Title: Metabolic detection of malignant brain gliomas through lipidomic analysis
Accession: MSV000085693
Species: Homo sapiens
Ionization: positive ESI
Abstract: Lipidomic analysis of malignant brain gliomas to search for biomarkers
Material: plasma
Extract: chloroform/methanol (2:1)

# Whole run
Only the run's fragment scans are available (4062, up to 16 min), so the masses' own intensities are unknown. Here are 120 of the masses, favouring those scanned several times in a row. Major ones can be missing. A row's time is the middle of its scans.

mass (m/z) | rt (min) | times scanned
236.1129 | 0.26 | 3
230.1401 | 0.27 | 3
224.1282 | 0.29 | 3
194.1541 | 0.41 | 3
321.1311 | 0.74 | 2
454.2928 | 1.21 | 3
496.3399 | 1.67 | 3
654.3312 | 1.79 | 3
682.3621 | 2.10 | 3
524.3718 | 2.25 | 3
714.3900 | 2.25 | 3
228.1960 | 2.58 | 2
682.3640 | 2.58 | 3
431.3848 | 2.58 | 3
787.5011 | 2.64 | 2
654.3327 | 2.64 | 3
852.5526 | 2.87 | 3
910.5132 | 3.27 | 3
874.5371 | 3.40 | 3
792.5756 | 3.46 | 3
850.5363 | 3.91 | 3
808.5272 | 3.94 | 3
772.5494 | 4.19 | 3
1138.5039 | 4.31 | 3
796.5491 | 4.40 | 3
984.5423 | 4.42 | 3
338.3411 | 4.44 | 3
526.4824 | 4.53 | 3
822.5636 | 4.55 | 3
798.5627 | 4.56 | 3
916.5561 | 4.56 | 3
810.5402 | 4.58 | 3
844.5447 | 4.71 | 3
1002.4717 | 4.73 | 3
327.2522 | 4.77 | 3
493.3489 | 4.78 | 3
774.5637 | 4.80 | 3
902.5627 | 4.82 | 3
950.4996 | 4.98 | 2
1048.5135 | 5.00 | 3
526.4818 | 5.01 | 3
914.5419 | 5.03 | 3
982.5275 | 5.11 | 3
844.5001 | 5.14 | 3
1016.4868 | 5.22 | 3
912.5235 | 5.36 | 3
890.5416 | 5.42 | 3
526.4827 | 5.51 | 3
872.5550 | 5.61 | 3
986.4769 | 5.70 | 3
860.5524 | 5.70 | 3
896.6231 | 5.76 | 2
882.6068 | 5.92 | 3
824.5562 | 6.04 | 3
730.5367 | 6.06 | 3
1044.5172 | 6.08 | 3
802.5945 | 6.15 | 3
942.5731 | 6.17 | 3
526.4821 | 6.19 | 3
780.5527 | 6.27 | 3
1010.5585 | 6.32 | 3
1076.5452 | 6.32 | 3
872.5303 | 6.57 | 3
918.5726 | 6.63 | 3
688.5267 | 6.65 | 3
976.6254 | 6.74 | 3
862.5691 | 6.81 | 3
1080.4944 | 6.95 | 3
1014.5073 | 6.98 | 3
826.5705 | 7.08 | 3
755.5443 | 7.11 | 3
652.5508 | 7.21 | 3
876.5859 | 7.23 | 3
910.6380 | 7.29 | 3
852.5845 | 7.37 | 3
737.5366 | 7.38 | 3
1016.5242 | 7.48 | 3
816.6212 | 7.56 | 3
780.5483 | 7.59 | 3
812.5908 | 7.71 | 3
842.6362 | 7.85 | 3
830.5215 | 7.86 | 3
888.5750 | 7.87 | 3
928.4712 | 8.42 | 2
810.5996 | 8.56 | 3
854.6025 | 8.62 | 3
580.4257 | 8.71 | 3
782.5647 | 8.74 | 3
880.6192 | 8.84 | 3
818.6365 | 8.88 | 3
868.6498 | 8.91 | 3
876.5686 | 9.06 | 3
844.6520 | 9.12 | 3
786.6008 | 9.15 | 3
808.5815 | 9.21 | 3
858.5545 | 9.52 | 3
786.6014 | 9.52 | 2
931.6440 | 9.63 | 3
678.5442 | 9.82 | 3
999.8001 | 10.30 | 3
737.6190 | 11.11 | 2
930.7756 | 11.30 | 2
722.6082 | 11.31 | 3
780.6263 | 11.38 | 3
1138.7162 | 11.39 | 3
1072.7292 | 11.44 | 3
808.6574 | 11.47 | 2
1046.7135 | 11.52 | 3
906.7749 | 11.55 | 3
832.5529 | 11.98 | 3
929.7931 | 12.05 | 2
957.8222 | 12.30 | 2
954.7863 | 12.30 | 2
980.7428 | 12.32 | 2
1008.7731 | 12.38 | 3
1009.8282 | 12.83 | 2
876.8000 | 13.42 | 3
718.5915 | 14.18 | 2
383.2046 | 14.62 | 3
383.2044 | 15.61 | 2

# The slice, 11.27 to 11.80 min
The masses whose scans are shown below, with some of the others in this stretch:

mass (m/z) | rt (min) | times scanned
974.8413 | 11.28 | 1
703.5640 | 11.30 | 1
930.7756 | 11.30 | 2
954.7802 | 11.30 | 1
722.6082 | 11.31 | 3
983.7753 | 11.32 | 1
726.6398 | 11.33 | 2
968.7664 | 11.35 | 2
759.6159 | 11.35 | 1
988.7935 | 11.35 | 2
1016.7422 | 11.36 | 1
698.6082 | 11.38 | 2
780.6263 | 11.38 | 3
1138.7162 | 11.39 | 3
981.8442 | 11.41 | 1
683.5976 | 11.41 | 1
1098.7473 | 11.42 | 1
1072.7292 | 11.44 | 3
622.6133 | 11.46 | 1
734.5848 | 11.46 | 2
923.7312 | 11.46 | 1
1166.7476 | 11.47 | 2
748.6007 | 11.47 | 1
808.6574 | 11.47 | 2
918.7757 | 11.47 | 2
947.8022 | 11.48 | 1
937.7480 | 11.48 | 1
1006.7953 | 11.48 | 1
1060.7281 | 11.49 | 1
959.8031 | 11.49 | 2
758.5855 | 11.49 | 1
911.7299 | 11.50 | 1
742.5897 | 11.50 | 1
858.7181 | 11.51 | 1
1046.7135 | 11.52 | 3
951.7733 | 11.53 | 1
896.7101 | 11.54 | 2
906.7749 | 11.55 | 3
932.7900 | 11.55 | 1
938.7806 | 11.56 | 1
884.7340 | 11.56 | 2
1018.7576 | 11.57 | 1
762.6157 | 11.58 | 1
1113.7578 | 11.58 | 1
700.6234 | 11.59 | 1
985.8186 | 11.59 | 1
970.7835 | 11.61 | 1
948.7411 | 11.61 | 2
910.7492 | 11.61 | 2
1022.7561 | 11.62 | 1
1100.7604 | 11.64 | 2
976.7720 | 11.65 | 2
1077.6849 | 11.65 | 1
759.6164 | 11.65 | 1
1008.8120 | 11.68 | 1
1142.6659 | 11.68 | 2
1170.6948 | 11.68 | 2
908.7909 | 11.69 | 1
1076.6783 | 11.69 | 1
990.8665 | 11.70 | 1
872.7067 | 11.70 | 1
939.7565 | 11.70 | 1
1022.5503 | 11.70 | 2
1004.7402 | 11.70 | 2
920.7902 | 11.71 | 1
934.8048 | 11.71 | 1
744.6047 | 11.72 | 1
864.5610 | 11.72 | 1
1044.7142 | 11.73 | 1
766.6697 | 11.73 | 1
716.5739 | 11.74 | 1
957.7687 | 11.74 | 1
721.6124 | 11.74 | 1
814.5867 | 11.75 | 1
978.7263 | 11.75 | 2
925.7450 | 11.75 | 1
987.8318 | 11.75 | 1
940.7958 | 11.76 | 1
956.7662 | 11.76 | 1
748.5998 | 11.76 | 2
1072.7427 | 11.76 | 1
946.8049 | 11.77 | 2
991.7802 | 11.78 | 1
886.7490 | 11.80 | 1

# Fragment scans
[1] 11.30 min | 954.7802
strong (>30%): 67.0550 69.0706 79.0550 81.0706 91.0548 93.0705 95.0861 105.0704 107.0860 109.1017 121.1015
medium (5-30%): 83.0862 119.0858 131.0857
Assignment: Small ions: 131.0857 C10H11+, 121.1015 C9H13+, 119.0858 C9H11+, 109.1017 C8H13+, 107.0860 C8H11+, 105.0704 C8H9+, 95.0861 C7H11+, 93.0705 C7H9+, 91.0548 C7H7+, 83.0862 C6H11+, 81.0706 C6H9+, 79.0550 C6H7+, 69.0706 C5H9+, 67.0550 C5H7+. Commonly read as 91.0548 (benzyl or tropylium), though other structures fit. No formula scored well. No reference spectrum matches.

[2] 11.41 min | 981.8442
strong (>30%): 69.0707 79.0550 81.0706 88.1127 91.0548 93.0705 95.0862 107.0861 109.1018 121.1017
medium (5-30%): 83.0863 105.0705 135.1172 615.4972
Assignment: Small ions: 135.1172 C10H15+, 121.1017 C9H13+, 109.1018 C8H13+, 107.0861 C8H11+, 105.0705 C8H9+, 95.0862 C7H11+, 93.0705 C7H9+, 91.0548 C7H7+, 88.1127 C5H14N+, 83.0863 C6H11+, 81.0706 C6H9+, 79.0550 C6H7+, 69.0707 C5H9+. Commonly read as 91.0548 (benzyl or tropylium), though other structures fit. No formula scored well. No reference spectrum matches.

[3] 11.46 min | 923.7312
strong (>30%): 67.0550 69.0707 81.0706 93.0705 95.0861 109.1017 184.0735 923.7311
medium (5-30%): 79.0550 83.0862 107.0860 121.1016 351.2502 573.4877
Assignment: Small ions: 121.1016 C9H13+, 109.1017 C8H13+, 107.0860 C8H11+, 95.0861 C7H11+, 93.0705 C7H9+, 83.0862 C6H11+, 81.0706 C6H9+, 79.0550 C6H7+, 69.0707 C5H9+, 67.0550 C5H7+. No formula scored well. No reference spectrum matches.

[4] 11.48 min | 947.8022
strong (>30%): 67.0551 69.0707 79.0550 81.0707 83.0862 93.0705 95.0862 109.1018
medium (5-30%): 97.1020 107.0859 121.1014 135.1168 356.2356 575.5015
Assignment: Ion formula probably C57H107N2O8+. This ion alone may not settle the call.
Peaks: 67.0551: C5H7+; 69.0707: C5H9+; 79.0550: C6H7+; 81.0707: C6H9+; 83.0862: C6H11+; 93.0705: C7H9+; 95.0862: C7H11+; 97.1020: C7H13+; 107.0859: C8H11+; 109.1018: C8H13+; 121.1014: C9H13+; 135.1168: C10H15+; 356.2356: C23H32O3+•; 575.5015: C32H67N2O6+

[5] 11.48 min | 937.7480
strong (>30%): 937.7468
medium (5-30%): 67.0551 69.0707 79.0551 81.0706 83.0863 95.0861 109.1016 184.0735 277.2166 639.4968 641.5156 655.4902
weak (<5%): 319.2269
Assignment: Small ions: 109.1016 C8H13+, 95.0861 C7H11+, 83.0863 C6H11+, 81.0706 C6H9+, 79.0551 C6H7+, 69.0707 C5H9+, 67.0551 C5H7+. No formula scored well. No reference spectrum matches.

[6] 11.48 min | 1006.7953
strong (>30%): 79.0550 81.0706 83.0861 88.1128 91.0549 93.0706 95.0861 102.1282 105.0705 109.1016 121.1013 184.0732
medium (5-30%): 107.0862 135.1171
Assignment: Small ions: 135.1171 C10H15+, 121.1013 C9H13+, 109.1016 C8H13+, 107.0862 C8H11+, 105.0705 C8H9+, 102.1282 C6H16N+, 95.0861 C7H11+, 93.0706 C7H9+, 91.0549 C7H7+, 88.1128 C5H14N+, 83.0861 C6H11+, 81.0706 C6H9+, 79.0550 C6H7+. Commonly read as 91.0549 (benzyl or tropylium), though other structures fit. No formula scored well. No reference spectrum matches.

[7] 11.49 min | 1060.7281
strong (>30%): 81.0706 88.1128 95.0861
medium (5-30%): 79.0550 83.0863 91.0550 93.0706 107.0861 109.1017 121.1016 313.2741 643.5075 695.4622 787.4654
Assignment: Small ions: 121.1016 C9H13+, 109.1017 C8H13+, 107.0861 C8H11+, 95.0861 C7H11+, 93.0706 C7H9+, 91.0550 C7H7+, 88.1128 C5H14N+, 83.0863 C6H11+, 81.0706 C6H9+, 79.0550 C6H7+. Commonly read as 91.0550 (benzyl or tropylium), though other structures fit. No formula scored well. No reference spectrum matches.

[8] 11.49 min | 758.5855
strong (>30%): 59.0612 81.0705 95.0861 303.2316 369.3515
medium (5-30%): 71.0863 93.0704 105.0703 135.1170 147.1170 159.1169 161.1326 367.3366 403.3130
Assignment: Small ions: 161.1326 C12H17+, 159.1169 C12H15+, 147.1170 C11H15+, 135.1170 C10H15+, 105.0703 C8H9+, 95.0861 C7H11+, 93.0704 C7H9+, 81.0705 C6H9+, 71.0863 C5H11+, 59.0612 C2H7N2+. No formula scored well. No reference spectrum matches.

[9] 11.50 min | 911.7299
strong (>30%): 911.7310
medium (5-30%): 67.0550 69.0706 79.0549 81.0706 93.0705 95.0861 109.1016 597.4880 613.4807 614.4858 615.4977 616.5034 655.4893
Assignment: Ion formula probably C55H100NaO8+.
Peaks: 67.0550: C5H7+; 69.0706: C5H9+; 79.0549: C6H7+; 81.0706: C6H9+; 93.0705: C7H9+; 95.0861: C7H11+; 109.1016: C8H13+; 613.4807: C37H66NaO5+; 655.4893: C39H68NaO6+; 911.7310: C55H100NaO8+ precursor

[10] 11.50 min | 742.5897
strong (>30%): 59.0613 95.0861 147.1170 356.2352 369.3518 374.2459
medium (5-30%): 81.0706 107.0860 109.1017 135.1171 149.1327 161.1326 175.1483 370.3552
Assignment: Small ions: 161.1326 C12H17+, 149.1327 C11H17+, 147.1170 C11H15+, 135.1171 C10H15+, 109.1017 C8H13+, 107.0860 C8H11+, 95.0861 C7H11+, 81.0706 C6H9+, 59.0613 C2H7N2+. No formula scored well. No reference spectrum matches.

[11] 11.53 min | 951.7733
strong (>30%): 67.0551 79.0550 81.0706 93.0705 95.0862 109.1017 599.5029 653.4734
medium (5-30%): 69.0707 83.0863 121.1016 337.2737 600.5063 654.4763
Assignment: Ion formula C59H103N2O7+; adduct and structure open. This ion alone may not settle the call.
Peaks: 67.0551: C5H7+; 69.0707: C5H9+; 79.0550: C6H7+; 81.0706: C6H9+; 83.0863: C6H11+; 93.0705: C7H9+; 95.0862: C7H11+; 109.1017: C8H13+; 121.1016: C9H13+; 337.2737: C21H37O3+; 654.4763: C40H64NO6+

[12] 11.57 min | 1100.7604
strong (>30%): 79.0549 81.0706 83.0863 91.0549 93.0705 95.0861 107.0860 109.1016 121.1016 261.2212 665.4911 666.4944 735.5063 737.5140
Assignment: Small ions: 121.1016 C9H13+, 109.1016 C8H13+, 107.0860 C8H11+, 95.0861 C7H11+, 93.0705 C7H9+, 91.0549 C7H7+, 83.0863 C6H11+, 81.0706 C6H9+, 79.0549 C6H7+. Commonly read as 91.0549 (benzyl or tropylium), though other structures fit. No formula scored well. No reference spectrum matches.

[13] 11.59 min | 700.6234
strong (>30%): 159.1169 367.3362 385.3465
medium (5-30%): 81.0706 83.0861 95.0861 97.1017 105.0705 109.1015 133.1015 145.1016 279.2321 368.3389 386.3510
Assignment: Likely formula C45H78O4 ([M+NH4]+, ion C45H82NO4+). Class: Steroids and steroid derivatives.
Structure candidates for C45H78O4 [M+NH4]+, most likely first: CCCCCCCCC1OC1CCCCCCCC(=O)OC1CCC2(C)C3CCC4(C)C(C(C)CCCC(C)C)CCC4C3CC3OC32C1: 25%; CCCCCCC(O)CC=CCCCCCCCC(=O)OC1CC(O)CC2=CCC3C4CCC(C(C)CCCC(C)C)C4(C)CCC3C21C: 5%; CCCCCCCCCCCCCC1COC(C(=O)OC2CCC3(C)C(=CCC4C3CCC3(C)C(C(C)CCCC(C)C)CCC43)C2)CO1: 4%; none of these: 66%
Peaks: 81.0706: C6H9+; 83.0861: C6H11+; 95.0861: C7H11+; 97.1017: C7H13+; 105.0705: C8H9+; 109.1015: C8H13+; 133.1015: C10H13+; 145.1016: C11H13+; 159.1169: C12H15+; 279.2321: C18H31O2+; 367.3362: C27H43+; 385.3465: C27H45O+

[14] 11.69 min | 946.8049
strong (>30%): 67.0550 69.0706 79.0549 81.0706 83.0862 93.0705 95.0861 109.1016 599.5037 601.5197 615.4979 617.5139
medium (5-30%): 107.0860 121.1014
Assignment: Ion formula probably C58H108NO8+.
Peaks: 67.0550: C5H7+; 69.0706: C5H9+; 79.0549: C6H7+; 81.0706: C6H9+; 83.0862: C6H11+; 93.0705: C7H9+; 95.0861: C7H11+; 107.0860: C8H11+; 109.1016: C8H13+; 121.1014: C9H13+; 599.5037: C39H67O4+; 601.5197: C39H69O4+; 615.4979: C39H67O5+; 617.5139: C39H69O5+

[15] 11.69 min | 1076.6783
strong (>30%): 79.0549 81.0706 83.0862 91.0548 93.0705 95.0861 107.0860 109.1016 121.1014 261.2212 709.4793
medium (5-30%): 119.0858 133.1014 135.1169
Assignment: Small ions: 135.1169 C10H15+, 133.1014 C10H13+, 121.1014 C9H13+, 119.0858 C9H11+, 109.1016 C8H13+, 107.0860 C8H11+, 95.0861 C7H11+, 93.0705 C7H9+, 91.0548 C7H7+, 83.0862 C6H11+, 81.0706 C6H9+, 79.0549 C6H7+. Commonly read as 91.0548 (benzyl or tropylium), though other structures fit. No formula scored well. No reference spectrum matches.

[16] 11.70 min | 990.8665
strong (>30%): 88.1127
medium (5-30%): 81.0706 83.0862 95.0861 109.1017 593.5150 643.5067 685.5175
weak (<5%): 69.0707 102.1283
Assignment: Small ions: 109.1017 C8H13+, 95.0861 C7H11+, 88.1127 C5H14N+, 83.0862 C6H11+, 81.0706 C6H9+. No formula scored well. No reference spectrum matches.

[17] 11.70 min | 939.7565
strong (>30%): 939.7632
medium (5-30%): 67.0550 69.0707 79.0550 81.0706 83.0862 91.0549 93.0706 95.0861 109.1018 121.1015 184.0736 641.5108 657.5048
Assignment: Small ions: 121.1015 C9H13+, 109.1018 C8H13+, 95.0861 C7H11+, 93.0706 C7H9+, 91.0549 C7H7+, 83.0862 C6H11+, 81.0706 C6H9+, 79.0550 C6H7+, 69.0707 C5H9+, 67.0550 C5H7+. Commonly read as 91.0549 (benzyl or tropylium), though other structures fit. No formula scored well. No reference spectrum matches.

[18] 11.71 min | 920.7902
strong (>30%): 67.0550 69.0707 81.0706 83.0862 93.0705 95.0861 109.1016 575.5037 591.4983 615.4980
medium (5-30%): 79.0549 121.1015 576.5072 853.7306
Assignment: Ion formula probably C56H106NO8+.
Peaks: 67.0550: C5H7+; 69.0707: C5H9+; 79.0549: C6H7+; 81.0706: C6H9+; 83.0862: C6H11+; 93.0705: C7H9+; 95.0861: C7H11+; 109.1016: C8H13+; 121.1015: C9H13+; 575.5037: C37H67O4+; 591.4983: C37H67O5+; 853.7306: C55H97O6+

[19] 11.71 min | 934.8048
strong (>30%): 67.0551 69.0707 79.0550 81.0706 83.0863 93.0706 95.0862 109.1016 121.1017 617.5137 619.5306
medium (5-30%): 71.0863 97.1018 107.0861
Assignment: Small ions: 121.1017 C9H13+, 109.1016 C8H13+, 107.0861 C8H11+, 97.1018 C7H13+, 95.0862 C7H11+, 93.0706 C7H9+, 83.0863 C6H11+, 81.0706 C6H9+, 79.0550 C6H7+, 71.0863 C5H11+, 69.0707 C5H9+, 67.0551 C5H7+. No formula scored well. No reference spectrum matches.

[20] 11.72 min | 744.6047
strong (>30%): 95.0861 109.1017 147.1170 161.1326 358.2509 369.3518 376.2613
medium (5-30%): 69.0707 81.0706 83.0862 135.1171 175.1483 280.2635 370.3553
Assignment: Small ions: 161.1326 C12H17+, 147.1170 C11H15+, 135.1171 C10H15+, 109.1017 C8H13+, 95.0861 C7H11+, 83.0862 C6H11+, 81.0706 C6H9+, 69.0707 C5H9+. No formula scored well. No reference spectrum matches.

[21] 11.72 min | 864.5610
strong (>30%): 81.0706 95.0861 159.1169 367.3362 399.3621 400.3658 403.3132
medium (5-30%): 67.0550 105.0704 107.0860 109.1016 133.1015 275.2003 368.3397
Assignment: Small ions: 159.1169 C12H15+, 133.1015 C10H13+, 109.1016 C8H13+, 107.0860 C8H11+, 105.0704 C8H9+, 95.0861 C7H11+, 81.0706 C6H9+, 67.0550 C5H7+. No formula scored well. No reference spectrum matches.

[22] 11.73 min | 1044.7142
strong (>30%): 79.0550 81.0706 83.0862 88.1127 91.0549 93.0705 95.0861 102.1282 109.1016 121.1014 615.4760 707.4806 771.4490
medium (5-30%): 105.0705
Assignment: Small ions: 121.1014 C9H13+, 109.1016 C8H13+, 105.0705 C8H9+, 102.1282 C6H16N+, 95.0861 C7H11+, 93.0705 C7H9+, 91.0549 C7H7+, 88.1127 C5H14N+, 83.0862 C6H11+, 81.0706 C6H9+, 79.0550 C6H7+. Commonly read as 91.0549 (benzyl or tropylium), though other structures fit. No formula scored well. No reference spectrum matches.

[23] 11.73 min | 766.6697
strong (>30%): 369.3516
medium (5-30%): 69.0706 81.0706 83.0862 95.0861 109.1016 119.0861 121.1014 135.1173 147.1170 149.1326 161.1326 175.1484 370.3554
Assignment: Likely formula C50H84O4 ([M+NH4]+, ion C50H88NO4+).
Peaks: 69.0706: C5H9+; 81.0706: C6H9+; 83.0862: C6H11+; 95.0861: C7H11+; 109.1016: C8H13+; 119.0861: C9H11+; 121.1014: C9H13+; 135.1173: C10H15+; 147.1170: C11H15+; 149.1326: C11H17+; 161.1326: C12H17+; 175.1484: C13H19+; 369.3516: C27H45+

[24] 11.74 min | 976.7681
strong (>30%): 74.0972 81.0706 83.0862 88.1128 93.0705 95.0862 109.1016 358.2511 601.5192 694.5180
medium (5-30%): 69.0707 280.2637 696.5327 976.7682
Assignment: Small ions: 109.1016 C8H13+, 95.0862 C7H11+, 93.0705 C7H9+, 88.1128 C5H14N+, 83.0862 C6H11+, 81.0706 C6H9+, 74.0972 C4H12N+, 69.0707 C5H9+. No formula scored well. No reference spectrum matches.

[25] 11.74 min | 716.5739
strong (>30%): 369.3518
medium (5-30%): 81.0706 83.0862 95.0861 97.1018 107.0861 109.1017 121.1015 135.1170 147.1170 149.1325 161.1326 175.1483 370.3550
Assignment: Small ions: 161.1326 C12H17+, 149.1325 C11H17+, 147.1170 C11H15+, 135.1170 C10H15+, 121.1015 C9H13+, 109.1017 C8H13+, 107.0861 C8H11+, 97.1018 C7H13+, 95.0861 C7H11+, 83.0862 C6H11+, 81.0706 C6H9+. No formula scored well. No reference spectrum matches.

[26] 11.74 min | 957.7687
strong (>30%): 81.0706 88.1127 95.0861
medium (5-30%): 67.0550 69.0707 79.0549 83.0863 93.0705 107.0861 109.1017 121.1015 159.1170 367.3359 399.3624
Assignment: Ion formula probably C57H106NaO9+.
Peaks: 67.0550: C5H7+; 69.0707: C5H9+; 79.0549: C6H7+; 81.0706: C6H9+; 83.0863: C6H11+; 93.0705: C7H9+; 95.0861: C7H11+; 107.0861: C8H11+; 109.1017: C8H13+; 121.1015: C9H13+; 159.1170: C12H15+

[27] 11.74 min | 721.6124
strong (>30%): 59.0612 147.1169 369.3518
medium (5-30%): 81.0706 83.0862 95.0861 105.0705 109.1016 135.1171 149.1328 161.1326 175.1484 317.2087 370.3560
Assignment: Ion formula probably C48H81O4+.
Peaks: 81.0706: C6H9+; 83.0862: C6H11+; 95.0861: C7H11+; 105.0705: C8H9+; 109.1016: C8H13+; 135.1171: C10H15+; 147.1169: C11H15+; 149.1328: C11H17+; 161.1326: C12H17+; 175.1484: C13H19+; 369.3518: C27H45+

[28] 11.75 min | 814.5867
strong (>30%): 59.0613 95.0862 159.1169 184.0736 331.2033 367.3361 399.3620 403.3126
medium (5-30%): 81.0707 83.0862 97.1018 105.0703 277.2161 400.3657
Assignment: Small ions: 159.1169 C12H15+, 105.0703 C8H9+, 97.1018 C7H13+, 95.0862 C7H11+, 83.0862 C6H11+, 81.0707 C6H9+, 59.0613 C2H7N2+. No formula scored well. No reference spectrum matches.

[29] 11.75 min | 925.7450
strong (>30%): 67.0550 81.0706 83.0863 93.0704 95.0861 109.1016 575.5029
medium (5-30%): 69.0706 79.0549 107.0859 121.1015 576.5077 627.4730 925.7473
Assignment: Ion formula probably C56H102NaO8+.
Peaks: 67.0550: C5H7+; 69.0706: C5H9+; 79.0549: C6H7+; 81.0706: C6H9+; 83.0863: C6H11+; 93.0704: C7H9+; 95.0861: C7H11+; 107.0859: C8H11+; 109.1016: C8H13+; 121.1015: C9H13+; 925.7473: C56H102NaO8+ precursor

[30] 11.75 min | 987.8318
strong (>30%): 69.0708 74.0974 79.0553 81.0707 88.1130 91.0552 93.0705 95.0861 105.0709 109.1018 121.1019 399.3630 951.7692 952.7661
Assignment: Small ions: 121.1019 C9H13+, 109.1018 C8H13+, 105.0709 C8H9+, 95.0861 C7H11+, 93.0705 C7H9+, 91.0552 C7H7+, 88.1130 C5H14N+, 81.0707 C6H9+, 79.0553 C6H7+, 74.0974 C4H12N+, 69.0708 C5H9+. Commonly read as 91.0552 (benzyl or tropylium), though other structures fit. No formula scored well. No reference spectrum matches.

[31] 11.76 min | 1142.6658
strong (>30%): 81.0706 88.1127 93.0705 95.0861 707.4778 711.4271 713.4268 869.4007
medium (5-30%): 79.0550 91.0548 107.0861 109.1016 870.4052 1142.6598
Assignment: Small ions: 109.1016 C8H13+, 107.0861 C8H11+, 95.0861 C7H11+, 93.0705 C7H9+, 91.0548 C7H7+, 88.1127 C5H14N+, 81.0706 C6H9+, 79.0550 C6H7+. Commonly read as 91.0548 (benzyl or tropylium), though other structures fit. No formula scored well. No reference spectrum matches.

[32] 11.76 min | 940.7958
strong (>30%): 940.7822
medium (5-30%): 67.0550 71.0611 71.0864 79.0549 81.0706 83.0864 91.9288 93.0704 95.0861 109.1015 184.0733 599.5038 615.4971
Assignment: Small ions: 109.1015 C8H13+, 95.0861 C7H11+, 93.0704 C7H9+, 83.0864 C6H11+, 81.0706 C6H9+, 79.0549 C6H7+, 71.0864 C5H11+, 71.0611 C3H7N2+, 67.0550 C5H7+. No formula scored well. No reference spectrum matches.

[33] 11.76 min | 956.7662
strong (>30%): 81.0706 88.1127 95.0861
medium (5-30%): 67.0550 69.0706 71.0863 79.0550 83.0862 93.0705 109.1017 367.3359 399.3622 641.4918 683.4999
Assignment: Small ions: 109.1017 C8H13+, 95.0861 C7H11+, 93.0705 C7H9+, 88.1127 C5H14N+, 83.0862 C6H11+, 81.0706 C6H9+, 79.0550 C6H7+, 71.0863 C5H11+, 69.0706 C5H9+, 67.0550 C5H7+. No formula scored well. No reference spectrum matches.

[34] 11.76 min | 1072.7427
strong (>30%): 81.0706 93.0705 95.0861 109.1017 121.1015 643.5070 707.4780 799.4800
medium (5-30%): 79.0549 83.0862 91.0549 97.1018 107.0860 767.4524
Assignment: Small ions: 121.1015 C9H13+, 109.1017 C8H13+, 107.0860 C8H11+, 97.1018 C7H13+, 95.0861 C7H11+, 93.0705 C7H9+, 91.0549 C7H7+, 83.0862 C6H11+, 81.0706 C6H9+, 79.0549 C6H7+. Commonly read as 91.0549 (benzyl or tropylium), though other structures fit. No formula scored well. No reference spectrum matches.

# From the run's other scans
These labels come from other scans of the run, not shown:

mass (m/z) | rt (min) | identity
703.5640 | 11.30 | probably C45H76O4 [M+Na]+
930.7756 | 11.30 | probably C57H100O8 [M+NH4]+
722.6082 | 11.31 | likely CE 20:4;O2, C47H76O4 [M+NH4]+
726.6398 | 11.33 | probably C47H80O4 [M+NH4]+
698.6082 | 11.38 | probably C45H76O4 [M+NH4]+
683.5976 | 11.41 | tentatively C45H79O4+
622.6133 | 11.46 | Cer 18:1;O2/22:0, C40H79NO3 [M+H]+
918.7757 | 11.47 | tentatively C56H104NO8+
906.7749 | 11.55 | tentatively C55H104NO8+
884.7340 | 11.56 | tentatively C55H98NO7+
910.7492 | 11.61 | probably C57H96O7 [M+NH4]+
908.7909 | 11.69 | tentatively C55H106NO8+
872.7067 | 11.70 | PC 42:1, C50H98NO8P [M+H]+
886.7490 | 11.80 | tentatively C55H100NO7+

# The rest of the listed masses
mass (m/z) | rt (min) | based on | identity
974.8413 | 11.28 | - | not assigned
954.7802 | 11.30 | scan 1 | not assigned
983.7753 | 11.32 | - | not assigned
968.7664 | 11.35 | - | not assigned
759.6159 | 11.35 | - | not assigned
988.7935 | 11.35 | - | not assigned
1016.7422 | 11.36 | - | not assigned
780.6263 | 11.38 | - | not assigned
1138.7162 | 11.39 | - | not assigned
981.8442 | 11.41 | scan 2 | not assigned
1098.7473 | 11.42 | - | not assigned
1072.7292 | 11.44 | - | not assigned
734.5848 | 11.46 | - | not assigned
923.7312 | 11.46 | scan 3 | not assigned
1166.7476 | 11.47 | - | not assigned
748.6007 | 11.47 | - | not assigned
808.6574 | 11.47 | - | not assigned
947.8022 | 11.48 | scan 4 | tentatively C57H107N2O8+
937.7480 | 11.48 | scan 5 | not assigned
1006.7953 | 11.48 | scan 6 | not assigned
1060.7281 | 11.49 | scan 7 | not assigned
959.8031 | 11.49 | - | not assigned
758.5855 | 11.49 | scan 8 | not assigned
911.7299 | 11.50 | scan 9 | tentatively C55H100NaO8+
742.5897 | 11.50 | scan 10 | not assigned
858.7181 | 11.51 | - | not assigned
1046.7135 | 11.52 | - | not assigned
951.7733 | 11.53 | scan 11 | probably C59H103N2O7+
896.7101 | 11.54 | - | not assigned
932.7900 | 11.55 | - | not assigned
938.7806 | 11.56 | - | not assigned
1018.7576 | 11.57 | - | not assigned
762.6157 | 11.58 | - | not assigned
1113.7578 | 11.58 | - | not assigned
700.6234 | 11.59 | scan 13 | probably C45H78O4 [M+NH4]+
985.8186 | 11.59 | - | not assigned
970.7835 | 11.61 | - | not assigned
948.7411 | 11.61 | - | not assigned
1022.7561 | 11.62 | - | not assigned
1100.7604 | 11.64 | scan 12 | not assigned
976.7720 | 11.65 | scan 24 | not assigned
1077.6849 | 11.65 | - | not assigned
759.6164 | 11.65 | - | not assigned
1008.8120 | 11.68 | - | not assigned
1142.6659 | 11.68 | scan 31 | not assigned
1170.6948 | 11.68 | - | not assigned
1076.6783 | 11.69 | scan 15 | not assigned
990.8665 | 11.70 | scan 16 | not assigned
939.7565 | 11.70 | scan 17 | not assigned
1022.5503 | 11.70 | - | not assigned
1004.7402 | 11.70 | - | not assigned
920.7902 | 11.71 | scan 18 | tentatively C56H106NO8+
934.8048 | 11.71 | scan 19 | not assigned
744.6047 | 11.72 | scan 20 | not assigned
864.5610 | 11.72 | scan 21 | not assigned
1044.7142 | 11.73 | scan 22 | not assigned
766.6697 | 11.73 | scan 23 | probably C50H84O4 [M+NH4]+
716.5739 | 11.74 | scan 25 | not assigned
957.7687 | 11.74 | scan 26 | tentatively C57H106NaO9+
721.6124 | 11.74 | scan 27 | tentatively C48H81O4+
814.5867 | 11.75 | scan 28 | not assigned
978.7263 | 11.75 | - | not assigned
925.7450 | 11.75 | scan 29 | tentatively C56H102NaO8+
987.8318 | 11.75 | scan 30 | not assigned
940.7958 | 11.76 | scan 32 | not assigned
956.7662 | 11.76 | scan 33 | not assigned
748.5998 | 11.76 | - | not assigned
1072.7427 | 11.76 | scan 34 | not assigned
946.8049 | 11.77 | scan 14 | tentatively C58H108NO8+
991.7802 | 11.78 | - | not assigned